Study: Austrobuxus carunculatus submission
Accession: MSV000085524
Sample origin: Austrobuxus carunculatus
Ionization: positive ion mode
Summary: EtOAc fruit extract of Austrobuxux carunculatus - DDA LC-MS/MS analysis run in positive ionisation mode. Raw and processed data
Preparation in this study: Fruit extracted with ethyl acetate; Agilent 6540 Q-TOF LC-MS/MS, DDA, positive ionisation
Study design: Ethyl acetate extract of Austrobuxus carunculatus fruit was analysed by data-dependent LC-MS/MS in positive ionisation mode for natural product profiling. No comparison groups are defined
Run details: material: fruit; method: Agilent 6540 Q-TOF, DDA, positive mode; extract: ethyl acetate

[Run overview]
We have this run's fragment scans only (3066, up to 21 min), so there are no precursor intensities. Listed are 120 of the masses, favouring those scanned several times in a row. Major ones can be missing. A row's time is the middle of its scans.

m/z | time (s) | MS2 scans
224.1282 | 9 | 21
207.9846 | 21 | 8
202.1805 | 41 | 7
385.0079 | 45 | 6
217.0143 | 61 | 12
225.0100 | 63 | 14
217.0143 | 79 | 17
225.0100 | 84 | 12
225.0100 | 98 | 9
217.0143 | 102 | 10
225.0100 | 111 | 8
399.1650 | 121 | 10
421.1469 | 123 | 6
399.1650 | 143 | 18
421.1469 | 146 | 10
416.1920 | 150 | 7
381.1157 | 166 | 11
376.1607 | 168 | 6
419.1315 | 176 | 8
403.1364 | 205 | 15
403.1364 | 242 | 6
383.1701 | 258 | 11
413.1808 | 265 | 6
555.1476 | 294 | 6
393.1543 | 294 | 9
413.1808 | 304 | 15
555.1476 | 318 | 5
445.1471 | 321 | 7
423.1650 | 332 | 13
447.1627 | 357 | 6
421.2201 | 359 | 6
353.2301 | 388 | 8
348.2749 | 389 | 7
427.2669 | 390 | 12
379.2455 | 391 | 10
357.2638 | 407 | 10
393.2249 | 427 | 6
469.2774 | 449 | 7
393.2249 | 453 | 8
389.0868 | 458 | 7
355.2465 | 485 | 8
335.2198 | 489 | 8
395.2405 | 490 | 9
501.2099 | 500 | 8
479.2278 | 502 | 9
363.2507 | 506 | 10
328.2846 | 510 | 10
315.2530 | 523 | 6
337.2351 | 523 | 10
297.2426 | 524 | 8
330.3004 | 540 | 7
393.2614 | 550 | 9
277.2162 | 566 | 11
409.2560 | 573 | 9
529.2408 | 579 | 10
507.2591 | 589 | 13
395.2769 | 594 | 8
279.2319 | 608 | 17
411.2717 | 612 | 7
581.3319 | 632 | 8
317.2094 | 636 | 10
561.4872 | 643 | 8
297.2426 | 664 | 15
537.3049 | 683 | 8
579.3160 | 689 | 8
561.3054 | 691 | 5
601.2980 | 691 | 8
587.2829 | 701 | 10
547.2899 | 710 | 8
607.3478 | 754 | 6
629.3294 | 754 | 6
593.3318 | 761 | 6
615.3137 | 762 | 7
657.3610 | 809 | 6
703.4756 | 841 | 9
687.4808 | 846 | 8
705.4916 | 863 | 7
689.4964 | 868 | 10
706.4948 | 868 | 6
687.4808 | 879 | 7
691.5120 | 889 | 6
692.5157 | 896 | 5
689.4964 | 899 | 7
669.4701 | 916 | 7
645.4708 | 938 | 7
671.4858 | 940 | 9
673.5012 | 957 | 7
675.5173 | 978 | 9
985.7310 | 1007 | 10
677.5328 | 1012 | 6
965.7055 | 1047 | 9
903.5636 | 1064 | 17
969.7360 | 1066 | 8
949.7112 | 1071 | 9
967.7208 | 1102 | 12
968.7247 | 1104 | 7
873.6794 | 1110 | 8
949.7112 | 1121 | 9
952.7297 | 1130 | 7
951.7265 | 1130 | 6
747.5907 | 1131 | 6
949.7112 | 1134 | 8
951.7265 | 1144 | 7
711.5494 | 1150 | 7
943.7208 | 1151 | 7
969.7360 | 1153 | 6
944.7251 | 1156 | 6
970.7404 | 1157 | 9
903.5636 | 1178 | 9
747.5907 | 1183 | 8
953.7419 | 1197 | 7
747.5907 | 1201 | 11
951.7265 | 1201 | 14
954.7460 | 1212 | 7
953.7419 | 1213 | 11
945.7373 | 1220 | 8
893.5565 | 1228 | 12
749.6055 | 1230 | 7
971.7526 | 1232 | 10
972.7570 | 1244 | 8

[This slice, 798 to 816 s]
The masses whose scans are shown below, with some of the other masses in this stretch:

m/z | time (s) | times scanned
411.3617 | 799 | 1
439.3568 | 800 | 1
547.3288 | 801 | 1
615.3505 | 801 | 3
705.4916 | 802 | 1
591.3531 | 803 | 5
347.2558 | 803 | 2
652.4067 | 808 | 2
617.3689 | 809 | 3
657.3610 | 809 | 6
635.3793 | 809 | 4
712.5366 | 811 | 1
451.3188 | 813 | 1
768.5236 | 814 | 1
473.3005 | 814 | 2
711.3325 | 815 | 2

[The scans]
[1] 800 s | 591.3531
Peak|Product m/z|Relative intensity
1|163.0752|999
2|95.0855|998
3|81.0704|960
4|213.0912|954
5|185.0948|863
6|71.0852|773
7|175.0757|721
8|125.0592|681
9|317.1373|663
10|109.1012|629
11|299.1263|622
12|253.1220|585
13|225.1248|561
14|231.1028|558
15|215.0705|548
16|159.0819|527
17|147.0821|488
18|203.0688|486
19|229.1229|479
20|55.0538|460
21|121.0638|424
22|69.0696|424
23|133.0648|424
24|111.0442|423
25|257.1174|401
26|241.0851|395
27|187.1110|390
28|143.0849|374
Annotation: Ion formula probably C33H51O9+. (p = 0.71).
Peak assignments: 55.0538 = C4H7+ | 69.0696 = C5H9+ | 71.0852 = C5H11+ | 81.0704 = C6H9+ | 95.0855 = C7H11+ | 109.1012 = C8H13+ | 111.0442 = C6H7O2+ | 121.0638 = C8H9O+ | 125.0592 = C7H9O2+ | 133.0648 = C9H9O+ | 143.0849 = C11H11+ | 163.0752 = C10H11O2+ | 175.0757 = C11H11O2+ | 187.1110 = C13H15O+ | 213.0912 = C14H13O2+ | 215.0705 = C13H11O3+ | 229.1229 = C15H17O2+ | 241.0851 = C15H13O3+ | 253.1220 = C17H17O2+ | 257.1174 = C16H17O3+ | 299.1263 = C18H19O4+ | 317.1373 = C18H21O5+

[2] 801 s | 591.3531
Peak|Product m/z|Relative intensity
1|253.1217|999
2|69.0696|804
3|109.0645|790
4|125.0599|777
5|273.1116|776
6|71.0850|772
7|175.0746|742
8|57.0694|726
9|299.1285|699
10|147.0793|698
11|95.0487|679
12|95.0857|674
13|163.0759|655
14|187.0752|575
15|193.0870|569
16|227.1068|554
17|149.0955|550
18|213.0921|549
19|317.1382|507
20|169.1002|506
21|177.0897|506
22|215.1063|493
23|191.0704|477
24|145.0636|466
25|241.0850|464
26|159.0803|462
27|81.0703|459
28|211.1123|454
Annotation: Ion formula probably C33H51O9+. (p = 0.58).
Peak assignments: 57.0694 = C4H9+ | 69.0696 = C5H9+ | 71.0850 = C5H11+ | 81.0703 = C6H9+ | 95.0487 = C6H7O+ | 95.0857 = C7H11+ | 109.0645 = C7H9O+ | 125.0599 = C7H9O2+ | 147.0793 = C10H11O+ | 149.0955 = C10H13O+ | 159.0803 = C11H11O+ | 163.0759 = C10H11O2+ | 169.1002 = C13H13+ | 175.0746 = C11H11O2+ | 187.0752 = C12H11O2+ | 191.0704 = C11H11O3+ | 211.1123 = C15H15O+ | 215.1063 = C14H15O2+ | 227.1068 = C15H15O2+ | 241.0850 = C15H13O3+ | 253.1217 = C17H17O2+ | 273.1116 = C16H17O4+ | 299.1285 = C18H19O4+ | 317.1382 = C18H21O5+

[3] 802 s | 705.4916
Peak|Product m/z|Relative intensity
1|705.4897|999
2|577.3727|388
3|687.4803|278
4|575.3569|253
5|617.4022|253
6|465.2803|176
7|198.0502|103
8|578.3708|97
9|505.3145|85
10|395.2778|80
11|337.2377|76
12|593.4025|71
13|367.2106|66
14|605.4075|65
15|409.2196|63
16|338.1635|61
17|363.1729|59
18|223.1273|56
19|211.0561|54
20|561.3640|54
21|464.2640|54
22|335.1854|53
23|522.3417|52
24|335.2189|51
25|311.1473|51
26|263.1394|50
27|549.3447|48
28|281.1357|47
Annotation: Losses from the precursor: H2O to 687.4803.

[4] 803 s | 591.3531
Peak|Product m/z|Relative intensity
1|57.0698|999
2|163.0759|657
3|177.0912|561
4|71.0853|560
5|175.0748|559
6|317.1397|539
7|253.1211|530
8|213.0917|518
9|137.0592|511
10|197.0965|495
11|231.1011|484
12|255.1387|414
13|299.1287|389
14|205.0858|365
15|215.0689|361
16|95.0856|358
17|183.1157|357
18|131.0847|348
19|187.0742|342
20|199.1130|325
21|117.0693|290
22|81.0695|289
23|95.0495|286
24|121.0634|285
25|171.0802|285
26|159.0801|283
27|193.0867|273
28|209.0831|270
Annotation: Ion formula probably C33H51O9+. (p = 0.60).
Peak assignments: 57.0698 = C4H9+ | 71.0853 = C5H11+ | 81.0695 = C6H9+ | 95.0495 = C6H7O+ | 95.0856 = C7H11+ | 117.0693 = C9H9+ | 131.0847 = C10H11+ | 137.0592 = C8H9O2+ | 159.0801 = C11H11O+ | 163.0759 = C10H11O2+ | 171.0802 = C12H11O+ | 175.0748 = C11H11O2+ | 177.0912 = C11H13O2+ | 183.1157 = C14H15+ | 187.0742 = C12H11O2+ | 197.0965 = C14H13O+ | 205.0858 = C12H13O3+ | 213.0917 = C14H13O2+ | 231.1011 = C14H15O3+ | 253.1211 = C17H17O2+

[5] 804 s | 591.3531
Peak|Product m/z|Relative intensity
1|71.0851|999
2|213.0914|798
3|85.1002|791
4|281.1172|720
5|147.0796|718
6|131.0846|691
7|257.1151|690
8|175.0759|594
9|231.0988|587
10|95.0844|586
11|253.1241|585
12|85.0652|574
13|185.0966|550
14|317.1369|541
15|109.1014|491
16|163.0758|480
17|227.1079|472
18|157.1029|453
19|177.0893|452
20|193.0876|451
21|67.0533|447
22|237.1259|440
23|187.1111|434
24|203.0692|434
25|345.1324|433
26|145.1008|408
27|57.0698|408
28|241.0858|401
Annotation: Ion formula probably C33H51O9+. (p = 0.79).
Peak assignments: 57.0698 = C4H9+ | 67.0533 = C5H7+ | 71.0851 = C5H11+ | 85.0652 = C5H9O+ | 85.1002 = C6H13+ | 95.0844 = C7H11+ | 109.1014 = C8H13+ | 131.0846 = C10H11+ | 145.1008 = C11H13+ | 147.0796 = C10H11O+ | 163.0758 = C10H11O2+ | 175.0759 = C11H11O2+ | 185.0966 = C13H13O+ | 187.1111 = C13H15O+ | 203.0692 = C12H11O3+ | 213.0914 = C14H13O2+ | 241.0858 = C15H13O3+ | 281.1172 = C18H17O3+ | 317.1369 = C18H21O5+ | 345.1324 = C19H21O6+

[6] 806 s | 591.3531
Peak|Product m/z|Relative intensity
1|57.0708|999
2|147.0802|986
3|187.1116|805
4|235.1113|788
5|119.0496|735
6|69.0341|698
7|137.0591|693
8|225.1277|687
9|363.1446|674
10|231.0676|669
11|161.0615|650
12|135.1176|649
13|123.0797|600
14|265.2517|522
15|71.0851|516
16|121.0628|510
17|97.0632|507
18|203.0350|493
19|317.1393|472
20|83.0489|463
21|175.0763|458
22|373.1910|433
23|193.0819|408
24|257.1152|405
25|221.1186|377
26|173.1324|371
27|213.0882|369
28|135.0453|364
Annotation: Ion formula probably C33H51O9+. (p = 0.62).
Peak assignments: 57.0708 = C4H9+ | 69.0341 = C4H5O+ | 71.0851 = C5H11+ | 83.0489 = C5H7O+ | 119.0496 = C8H7O+ | 123.0797 = C8H11O+ | 135.1176 = C10H15+ | 137.0591 = C8H9O2+ | 147.0802 = C10H11O+ | 173.1324 = C13H17+ | 187.1116 = C13H15O+ | 225.1277 = C16H17O+ | 235.1113 = C17H15O+ | 265.2517 = C18H33O+ | 363.1446 = C19H23O7+

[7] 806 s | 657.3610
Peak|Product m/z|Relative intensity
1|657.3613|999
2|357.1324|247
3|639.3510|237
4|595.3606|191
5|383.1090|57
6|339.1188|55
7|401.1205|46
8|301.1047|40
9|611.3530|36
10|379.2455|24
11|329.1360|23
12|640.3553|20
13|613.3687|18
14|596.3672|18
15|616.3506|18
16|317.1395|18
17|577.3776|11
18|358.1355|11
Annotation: Likely formula C35H54O10 ([M+Na]+, ion C35H54NaO10+). (p = 0.98).
Peak assignments: 301.1047 = C15H18NaO5+ | 329.1360 = C17H22NaO5+ | 339.1188 = C18H20NaO5+ | 357.1324 = C20H21O6+ | 379.2455 = C20H36NaO5+ | 383.1090 = C19H20NaO7+ | 401.1205 = C19H22NaO8+ | 595.3606 = C34H52NaO7+ | 611.3530 = C34H52NaO8+ | 613.3687 = C34H54NaO8+ | 639.3510 = C35H52NaO9+ | 657.3613 = C35H54NaO10+ precursor

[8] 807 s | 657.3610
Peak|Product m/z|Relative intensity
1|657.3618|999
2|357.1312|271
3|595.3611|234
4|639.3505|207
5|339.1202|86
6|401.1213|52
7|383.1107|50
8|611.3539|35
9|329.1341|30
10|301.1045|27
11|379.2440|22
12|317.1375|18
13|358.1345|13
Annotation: Likely formula C35H54O10 ([M+Na]+, ion C35H54NaO10+). (p = 0.98).
Peak assignments: 301.1045 = C15H18NaO5+ | 317.1375 = C18H21O5+ | 339.1202 = C18H20NaO5+ | 357.1312 = C18H22NaO6+ | 379.2440 = C20H36NaO5+ | 383.1107 = C19H20NaO7+ | 401.1213 = C19H22NaO8+ | 595.3611 = C34H52NaO7+ | 611.3539 = C34H52NaO8+ | 639.3505 = C35H52NaO9+ | 657.3618 = C35H54NaO10+ precursor

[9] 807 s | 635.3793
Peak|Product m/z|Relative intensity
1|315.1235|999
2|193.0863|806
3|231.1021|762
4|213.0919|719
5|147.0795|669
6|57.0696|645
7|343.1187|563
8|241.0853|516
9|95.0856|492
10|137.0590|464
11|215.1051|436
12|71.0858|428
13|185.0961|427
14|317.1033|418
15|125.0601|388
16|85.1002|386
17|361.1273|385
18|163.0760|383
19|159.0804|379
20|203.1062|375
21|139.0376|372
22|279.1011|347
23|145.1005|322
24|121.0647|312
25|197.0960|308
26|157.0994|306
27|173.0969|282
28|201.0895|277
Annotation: Appears at about the same time as scan 7, and together they fit one molecule, C35H54O10, as [M+Na]+ there and [M+H]+ here. That would make the ion C35H55O10+.
Peak assignments: 57.0696 = C4H9+ | 71.0858 = C5H11+ | 85.1002 = C6H13+ | 95.0856 = C7H11+ | 121.0647 = C8H9O+ | 125.0601 = C7H9O2+ | 137.0590 = C8H9O2+ | 145.1005 = C11H13+ | 147.0795 = C10H11O+ | 159.0804 = C11H11O+ | 163.0760 = C10H11O2+ | 185.0961 = C13H13O+ | 193.0863 = C11H13O3+ | 197.0960 = C14H13O+ | 203.1062 = C13H15O2+ | 231.1021 = C14H15O3+ | 241.0853 = C15H13O3+ | 279.1011 = C18H15O3+ | 315.1235 = C18H19O5+ | 361.1273 = C19H21O7+

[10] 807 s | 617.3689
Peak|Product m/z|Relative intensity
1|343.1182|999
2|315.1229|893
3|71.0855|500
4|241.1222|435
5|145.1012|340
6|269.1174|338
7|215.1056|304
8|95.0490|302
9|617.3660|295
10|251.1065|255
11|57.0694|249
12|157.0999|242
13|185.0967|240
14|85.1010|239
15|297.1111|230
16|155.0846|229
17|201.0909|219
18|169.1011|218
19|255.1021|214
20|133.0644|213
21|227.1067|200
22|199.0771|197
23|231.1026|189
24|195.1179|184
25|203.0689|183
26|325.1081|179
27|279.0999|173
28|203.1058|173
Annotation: Ion formula probably C35H53O9+. (p = 0.63).
Peak assignments: 57.0694 = C4H9+ | 71.0855 = C5H11+ | 85.1010 = C6H13+ | 95.0490 = C6H7O+ | 133.0644 = C9H9O+ | 145.1012 = C11H13+ | 155.0846 = C12H11+ | 169.1011 = C13H13+ | 185.0967 = C13H13O+ | 201.0909 = C13H13O2+ | 203.1058 = C13H15O2+ | 215.1056 = C14H15O2+ | 227.1067 = C15H15O2+ | 241.1222 = C16H17O2+ | 251.1065 = C17H15O2+ | 255.1021 = C16H15O3+ | 269.1174 = C17H17O3+ | 297.1111 = C18H17O4+ | 315.1229 = C18H19O5+ | 343.1182 = C19H19O6+ | 617.3660 = C35H53O9+ precursor

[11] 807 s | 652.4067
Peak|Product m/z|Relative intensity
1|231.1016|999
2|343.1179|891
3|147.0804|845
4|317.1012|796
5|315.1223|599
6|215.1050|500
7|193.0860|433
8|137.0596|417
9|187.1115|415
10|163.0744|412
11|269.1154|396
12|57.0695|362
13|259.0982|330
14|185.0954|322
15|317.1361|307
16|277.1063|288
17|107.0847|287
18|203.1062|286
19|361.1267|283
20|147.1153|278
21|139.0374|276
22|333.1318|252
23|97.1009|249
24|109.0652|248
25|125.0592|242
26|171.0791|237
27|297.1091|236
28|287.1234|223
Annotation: Appears at about the same time as scan 7, and together they fit one molecule, C35H54O10, as [M+Na]+ there and [M+NH4]+ here. So this ion is probably C35H58NO10+.
Peak assignments: 57.0695 = C4H9+ | 97.1009 = C7H13+ | 107.0847 = C8H11+ | 109.0652 = C7H9O+ | 125.0592 = C7H9O2+ | 137.0596 = C8H9O2+ | 147.0804 = C10H11O+ | 163.0744 = C10H11O2+ | 185.0954 = C13H13O+ | 187.1115 = C13H15O+ | 193.0860 = C11H13O3+ | 203.1062 = C13H15O2+ | 231.1016 = C14H15O3+ | 259.0982 = C18H13NO+• | 277.1063 = C15H17O5+ | 315.1223 = C18H19O5+ | 317.1012 = C17H17O6+ | 333.1318 = C18H21O6+ | 343.1179 = C19H19O6+

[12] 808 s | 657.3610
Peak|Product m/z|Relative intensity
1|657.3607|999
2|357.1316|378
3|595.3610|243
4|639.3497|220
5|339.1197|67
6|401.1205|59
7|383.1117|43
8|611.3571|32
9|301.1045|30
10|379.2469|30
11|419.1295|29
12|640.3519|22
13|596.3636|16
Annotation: Likely formula C35H54O10 ([M+Na]+, ion C35H54NaO10+). (p = 0.98).
Peak assignments: 301.1045 = C15H18NaO5+ | 339.1197 = C18H20NaO5+ | 379.2469 = C22H35O5+ | 401.1205 = C19H22NaO8+ | 419.1295 = C19H24NaO9+ | 595.3610 = C34H52NaO7+ | 611.3571 = C34H52NaO8+ | 639.3497 = C35H52NaO9+ | 657.3607 = C35H54NaO10+ precursor

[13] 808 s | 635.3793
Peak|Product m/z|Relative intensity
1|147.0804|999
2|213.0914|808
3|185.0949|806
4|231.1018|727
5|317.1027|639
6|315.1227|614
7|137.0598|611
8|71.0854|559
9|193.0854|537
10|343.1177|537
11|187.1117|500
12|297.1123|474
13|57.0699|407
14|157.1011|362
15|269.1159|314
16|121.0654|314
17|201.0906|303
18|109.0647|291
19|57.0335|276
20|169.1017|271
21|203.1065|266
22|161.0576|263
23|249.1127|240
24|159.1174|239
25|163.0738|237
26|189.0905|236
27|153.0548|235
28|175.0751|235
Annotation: Elutes with scan 7, and the two masses fit one molecule, C35H54O10, as [M+Na]+ there and [M+H]+ here. The ion is then C35H55O10+.
Peak assignments: 57.0335 = C3H5O+ | 57.0699 = C4H9+ | 71.0854 = C5H11+ | 109.0647 = C7H9O+ | 121.0654 = C8H9O+ | 137.0598 = C8H9O2+ | 147.0804 = C10H11O+ | 153.0548 = C8H9O3+ | 157.1011 = C12H13+ | 159.1174 = C12H15+ | 169.1017 = C13H13+ | 175.0751 = C11H11O2+ | 185.0949 = C13H13O+ | 187.1117 = C13H15O+ | 189.0905 = C12H13O2+ | 193.0854 = C11H13O3+ | 201.0906 = C13H13O2+ | 203.1065 = C13H15O2+ | 213.0914 = C14H13O2+ | 231.1018 = C14H15O3+ | 249.1127 = C14H17O4+ | 269.1159 = C17H17O3+ | 297.1123 = C18H17O4+ | 315.1227 = C18H19O5+ | 317.1027 = C17H17O6+ | 343.1177 = C19H19O6+

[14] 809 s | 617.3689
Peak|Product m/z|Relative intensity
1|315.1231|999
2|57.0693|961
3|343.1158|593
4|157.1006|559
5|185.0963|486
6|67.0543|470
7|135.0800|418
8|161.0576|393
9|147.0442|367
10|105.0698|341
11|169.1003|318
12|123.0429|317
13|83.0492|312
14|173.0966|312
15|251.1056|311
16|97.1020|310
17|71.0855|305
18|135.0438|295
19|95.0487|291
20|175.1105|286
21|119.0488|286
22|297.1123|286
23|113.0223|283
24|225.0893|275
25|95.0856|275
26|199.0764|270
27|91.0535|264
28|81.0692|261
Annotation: Ion formula C35H53O9+; adduct and structure open. Another ion of the same compound would help confirm this. (p = 0.95).
Peak assignments: 57.0693 = C4H9+ | 67.0543 = C5H7+ | 71.0855 = C5H11+ | 81.0692 = C6H9+ | 83.0492 = C5H7O+ | 91.0535 = C7H7+ | 95.0487 = C6H7O+ | 95.0856 = C7H11+ | 97.1020 = C7H13+ | 105.0698 = C8H9+ | 113.0223 = C5H5O3+ | 119.0488 = C8H7O+ | 135.0438 = C8H7O2+ | 135.0800 = C9H11O+ | 147.0442 = C9H7O2+ | 157.1006 = C12H13+ | 169.1003 = C13H13+ | 173.0966 = C12H13O+ | 185.0963 = C13H13O+ | 251.1056 = C17H15O2+ | 297.1123 = C18H17O4+ | 315.1231 = C18H19O5+

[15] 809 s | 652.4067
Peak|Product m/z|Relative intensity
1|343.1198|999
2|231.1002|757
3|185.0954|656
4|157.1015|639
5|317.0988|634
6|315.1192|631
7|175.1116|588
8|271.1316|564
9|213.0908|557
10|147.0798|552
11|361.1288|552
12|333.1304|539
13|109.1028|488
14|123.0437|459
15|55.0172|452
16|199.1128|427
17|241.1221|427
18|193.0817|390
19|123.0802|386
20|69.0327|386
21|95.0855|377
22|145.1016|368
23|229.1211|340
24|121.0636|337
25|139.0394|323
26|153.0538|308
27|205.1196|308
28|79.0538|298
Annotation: Comes out with scan 7, and the two masses fit one molecule, C35H54O10, as [M+Na]+ there and [M+NH4]+ here. So this ion is probably C35H58NO10+.
Peak assignments: 55.0172 = C3H3O+ | 69.0327 = C4H5O+ | 79.0538 = C6H7+ | 95.0855 = C7H11+ | 121.0636 = C8H9O+ | 123.0437 = C7H7O2+ | 123.0802 = C8H11O+ | 139.0394 = C7H7O3+ | 145.1016 = C11H13+ | 147.0798 = C10H11O+ | 153.0538 = C8H9O3+ | 157.1015 = C12H13+ | 175.1116 = C12H15O+ | 185.0954 = C13H13O+ | 213.0908 = C14H13O2+ | 229.1211 = C15H17O2+ | 241.1221 = C16H17O2+ | 271.1316 = C17H19O3+ | 343.1198 = C22H17NO3+•

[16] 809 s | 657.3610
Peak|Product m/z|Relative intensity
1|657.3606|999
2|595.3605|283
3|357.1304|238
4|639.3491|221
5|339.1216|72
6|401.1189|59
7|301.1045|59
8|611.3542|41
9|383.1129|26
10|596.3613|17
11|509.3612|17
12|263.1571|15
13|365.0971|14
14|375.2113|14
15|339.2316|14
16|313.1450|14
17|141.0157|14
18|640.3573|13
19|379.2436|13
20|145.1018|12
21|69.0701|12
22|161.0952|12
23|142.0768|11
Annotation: Likely formula C35H54O10 ([M+Na]+, ion C35H54NaO10+). (p = 0.96).
Peak assignments: 69.0701 = C5H9+ | 141.0157 = C4H6NaO4+ | 145.1018 = C11H13+ | 161.0952 = C11H13O+ | 301.1045 = C15H18NaO5+ | 339.1216 = C20H19O5+ | 339.2316 = C23H31O2+ | 357.1304 = C18H22NaO6+ | 379.2436 = C20H36NaO5+ | 401.1189 = C19H22NaO8+ | 595.3605 = C34H52NaO7+ | 611.3542 = C34H52NaO8+ | 639.3491 = C35H52NaO9+ | 657.3606 = C35H54NaO10+ precursor

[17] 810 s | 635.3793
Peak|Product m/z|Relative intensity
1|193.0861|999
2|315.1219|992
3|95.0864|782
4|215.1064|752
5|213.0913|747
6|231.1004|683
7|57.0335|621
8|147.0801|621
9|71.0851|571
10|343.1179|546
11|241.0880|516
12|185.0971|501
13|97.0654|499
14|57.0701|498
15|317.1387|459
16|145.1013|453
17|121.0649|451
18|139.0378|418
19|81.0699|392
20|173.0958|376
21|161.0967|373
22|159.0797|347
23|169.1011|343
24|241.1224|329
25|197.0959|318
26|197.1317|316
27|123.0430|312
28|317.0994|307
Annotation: Elutes with scan 7, and together they fit one molecule, C35H54O10, as [M+Na]+ there and [M+H]+ here. So this ion is probably C35H55O10+.
Peak assignments: 57.0335 = C3H5O+ | 57.0701 = C4H9+ | 71.0851 = C5H11+ | 81.0699 = C6H9+ | 97.0654 = C6H9O+ | 121.0649 = C8H9O+ | 123.0430 = C7H7O2+ | 139.0378 = C7H7O3+ | 145.1013 = C11H13+ | 147.0801 = C10H11O+ | 159.0797 = C11H11O+ | 161.0967 = C11H13O+ | 169.1011 = C13H13+ | 173.0958 = C12H13O+ | 193.0861 = C11H13O3+ | 197.0959 = C14H13O+ | 197.1317 = C15H17+ | 213.0913 = C14H13O2+ | 215.1064 = C14H15O2+ | 231.1004 = C14H15O3+ | 241.1224 = C16H17O2+ | 315.1219 = C18H19O5+ | 317.1387 = C18H21O5+ | 343.1179 = C19H19O6+

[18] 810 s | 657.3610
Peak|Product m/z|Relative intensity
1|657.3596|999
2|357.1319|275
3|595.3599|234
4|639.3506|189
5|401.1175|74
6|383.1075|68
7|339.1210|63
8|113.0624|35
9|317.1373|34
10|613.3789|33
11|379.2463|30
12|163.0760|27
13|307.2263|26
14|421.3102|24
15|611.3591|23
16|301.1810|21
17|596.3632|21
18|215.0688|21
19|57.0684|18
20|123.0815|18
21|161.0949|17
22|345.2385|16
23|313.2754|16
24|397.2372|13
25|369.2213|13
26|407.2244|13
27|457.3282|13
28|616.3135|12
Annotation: Likely formula C35H54O10 ([M+Na]+, ion C35H54NaO10+). (p = 0.94).
Peak assignments: 161.0949 = C11H13O+ | 163.0760 = C10H11O2+ | 307.2263 = C19H31O3+ | 317.1373 = C18H21O5+ | 345.2385 = C20H34NaO3+ | 357.1319 = C20H21O6+ | 397.2372 = C25H33O4+ | 407.2244 = C17H36NaO9+ | 421.3102 = C29H41O2+ | 457.3282 = C27H46NaO4+ | 595.3599 = C34H52NaO7+ | 639.3506 = C35H52NaO9+ | 657.3596 = C35H54NaO10+ precursor

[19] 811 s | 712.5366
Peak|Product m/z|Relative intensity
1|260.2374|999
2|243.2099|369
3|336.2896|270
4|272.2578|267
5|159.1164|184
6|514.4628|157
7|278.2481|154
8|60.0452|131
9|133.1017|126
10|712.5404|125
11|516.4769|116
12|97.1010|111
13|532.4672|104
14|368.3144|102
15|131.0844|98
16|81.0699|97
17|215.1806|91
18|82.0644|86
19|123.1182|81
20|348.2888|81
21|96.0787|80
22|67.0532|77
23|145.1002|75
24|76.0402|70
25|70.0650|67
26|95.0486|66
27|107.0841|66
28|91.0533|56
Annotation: Tentatively the lipid HexCer 34:3;O3 (C40H73NO9, [M+H]+). (p = 0.57).
Peak assignments: 60.0452 = C2H6NO+ | 67.0532 = C5H7+ | 70.0650 = C4H8N+ | 76.0402 = C2H6NO2+ | 81.0699 = C6H9+ | 82.0644 = C5H8N+ | 91.0533 = C7H7+ | 95.0486 = C6H7O+ | 97.1010 = C7H13+ | 133.1017 = C10H13+ | 145.1002 = C11H13+ | 159.1164 = C12H15+ | 243.2099 = C18H27+ | 260.2374 = C18H30N+ | 272.2578 = C16H34NO2+ | 278.2481 = C18H32NO+ | 336.2896 = C21H38NO2+ | 348.2888 = C22H38NO2+ | 368.3144 = C22H42NO3+ | 514.4628 = C34H60NO2+ | 516.4769 = C34H62NO2+ | 712.5404 = C40H74NO9+ precursor

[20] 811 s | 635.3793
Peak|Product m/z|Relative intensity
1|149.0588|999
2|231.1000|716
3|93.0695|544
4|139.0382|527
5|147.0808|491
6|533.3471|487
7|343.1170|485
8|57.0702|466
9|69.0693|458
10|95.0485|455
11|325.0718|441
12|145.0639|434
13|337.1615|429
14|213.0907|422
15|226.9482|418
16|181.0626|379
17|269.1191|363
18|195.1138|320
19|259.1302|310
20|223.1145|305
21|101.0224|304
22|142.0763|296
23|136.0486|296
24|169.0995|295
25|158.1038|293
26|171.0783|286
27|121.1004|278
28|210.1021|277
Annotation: Appears at about the same time as scan 7, and together they fit one molecule, C35H54O10, as [M+Na]+ there and [M+H]+ here. So this ion is probably C35H55O10+.
Peak assignments: 57.0702 = C4H9+ | 69.0693 = C5H9+ | 93.0695 = C7H9+ | 95.0485 = C6H7O+ | 101.0224 = C4H5O3+ | 121.1004 = C9H13+ | 139.0382 = C7H7O3+ | 145.0639 = C10H9O+ | 147.0808 = C10H11O+ | 149.0588 = C9H9O2+ | 213.0907 = C14H13O2+ | 343.1170 = C19H19O6+ | 533.3471 = C31H49O7+

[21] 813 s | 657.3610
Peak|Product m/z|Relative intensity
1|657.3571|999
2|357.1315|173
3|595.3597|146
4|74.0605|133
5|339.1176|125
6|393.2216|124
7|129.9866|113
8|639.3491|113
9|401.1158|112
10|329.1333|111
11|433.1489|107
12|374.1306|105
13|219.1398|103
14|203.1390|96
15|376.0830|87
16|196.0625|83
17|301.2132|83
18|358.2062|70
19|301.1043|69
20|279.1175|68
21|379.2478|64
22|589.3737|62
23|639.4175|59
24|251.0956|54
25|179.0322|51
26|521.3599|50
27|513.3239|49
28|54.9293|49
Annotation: Ion formula C35H54NaO10+; adduct and structure open. A better scan would help confirm this.

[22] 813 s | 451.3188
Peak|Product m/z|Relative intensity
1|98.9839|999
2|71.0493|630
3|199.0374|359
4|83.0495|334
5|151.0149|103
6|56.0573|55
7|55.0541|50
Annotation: By mass alone: 83.0495 C5H7O+, 71.0493 C4H7O+, 55.0541 C4H7+.

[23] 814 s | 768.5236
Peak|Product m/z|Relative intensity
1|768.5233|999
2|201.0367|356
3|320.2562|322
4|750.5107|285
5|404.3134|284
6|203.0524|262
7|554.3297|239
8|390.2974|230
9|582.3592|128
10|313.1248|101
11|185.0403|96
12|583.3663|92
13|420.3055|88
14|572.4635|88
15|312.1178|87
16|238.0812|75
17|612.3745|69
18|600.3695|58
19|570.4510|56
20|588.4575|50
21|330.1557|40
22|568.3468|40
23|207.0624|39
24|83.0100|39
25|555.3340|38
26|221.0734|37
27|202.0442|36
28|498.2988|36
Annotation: Losses from the precursor: H2O to 750.5107, C6H12O6 to 588.4575.

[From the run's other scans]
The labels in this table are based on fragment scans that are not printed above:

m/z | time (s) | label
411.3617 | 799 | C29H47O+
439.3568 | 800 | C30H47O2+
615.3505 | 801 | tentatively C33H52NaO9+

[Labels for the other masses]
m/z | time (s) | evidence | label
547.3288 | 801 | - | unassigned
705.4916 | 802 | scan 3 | unassigned
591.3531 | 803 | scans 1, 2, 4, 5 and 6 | tentatively C33H51O9+
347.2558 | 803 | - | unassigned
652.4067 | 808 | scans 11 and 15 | tentatively C35H58NO10+
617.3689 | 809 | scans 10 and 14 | tentatively C35H53O9+
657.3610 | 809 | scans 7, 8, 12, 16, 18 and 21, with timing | probably [M+Na]+ of the molecule that gives 635.3793 (C35H54O10)
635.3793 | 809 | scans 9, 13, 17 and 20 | probably C35H54O10 [M+H]+
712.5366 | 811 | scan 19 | tentatively HexCer 34:3;O3, C40H73NO9 [M+H]+
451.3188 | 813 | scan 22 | unassigned
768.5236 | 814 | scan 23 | unassigned
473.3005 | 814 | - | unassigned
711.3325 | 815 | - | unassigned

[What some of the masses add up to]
- At 809 s, 2 masses probably come from one molecule, C35H54O10: 635.3793 [M+H]+ and 657.3610 [M+Na]+.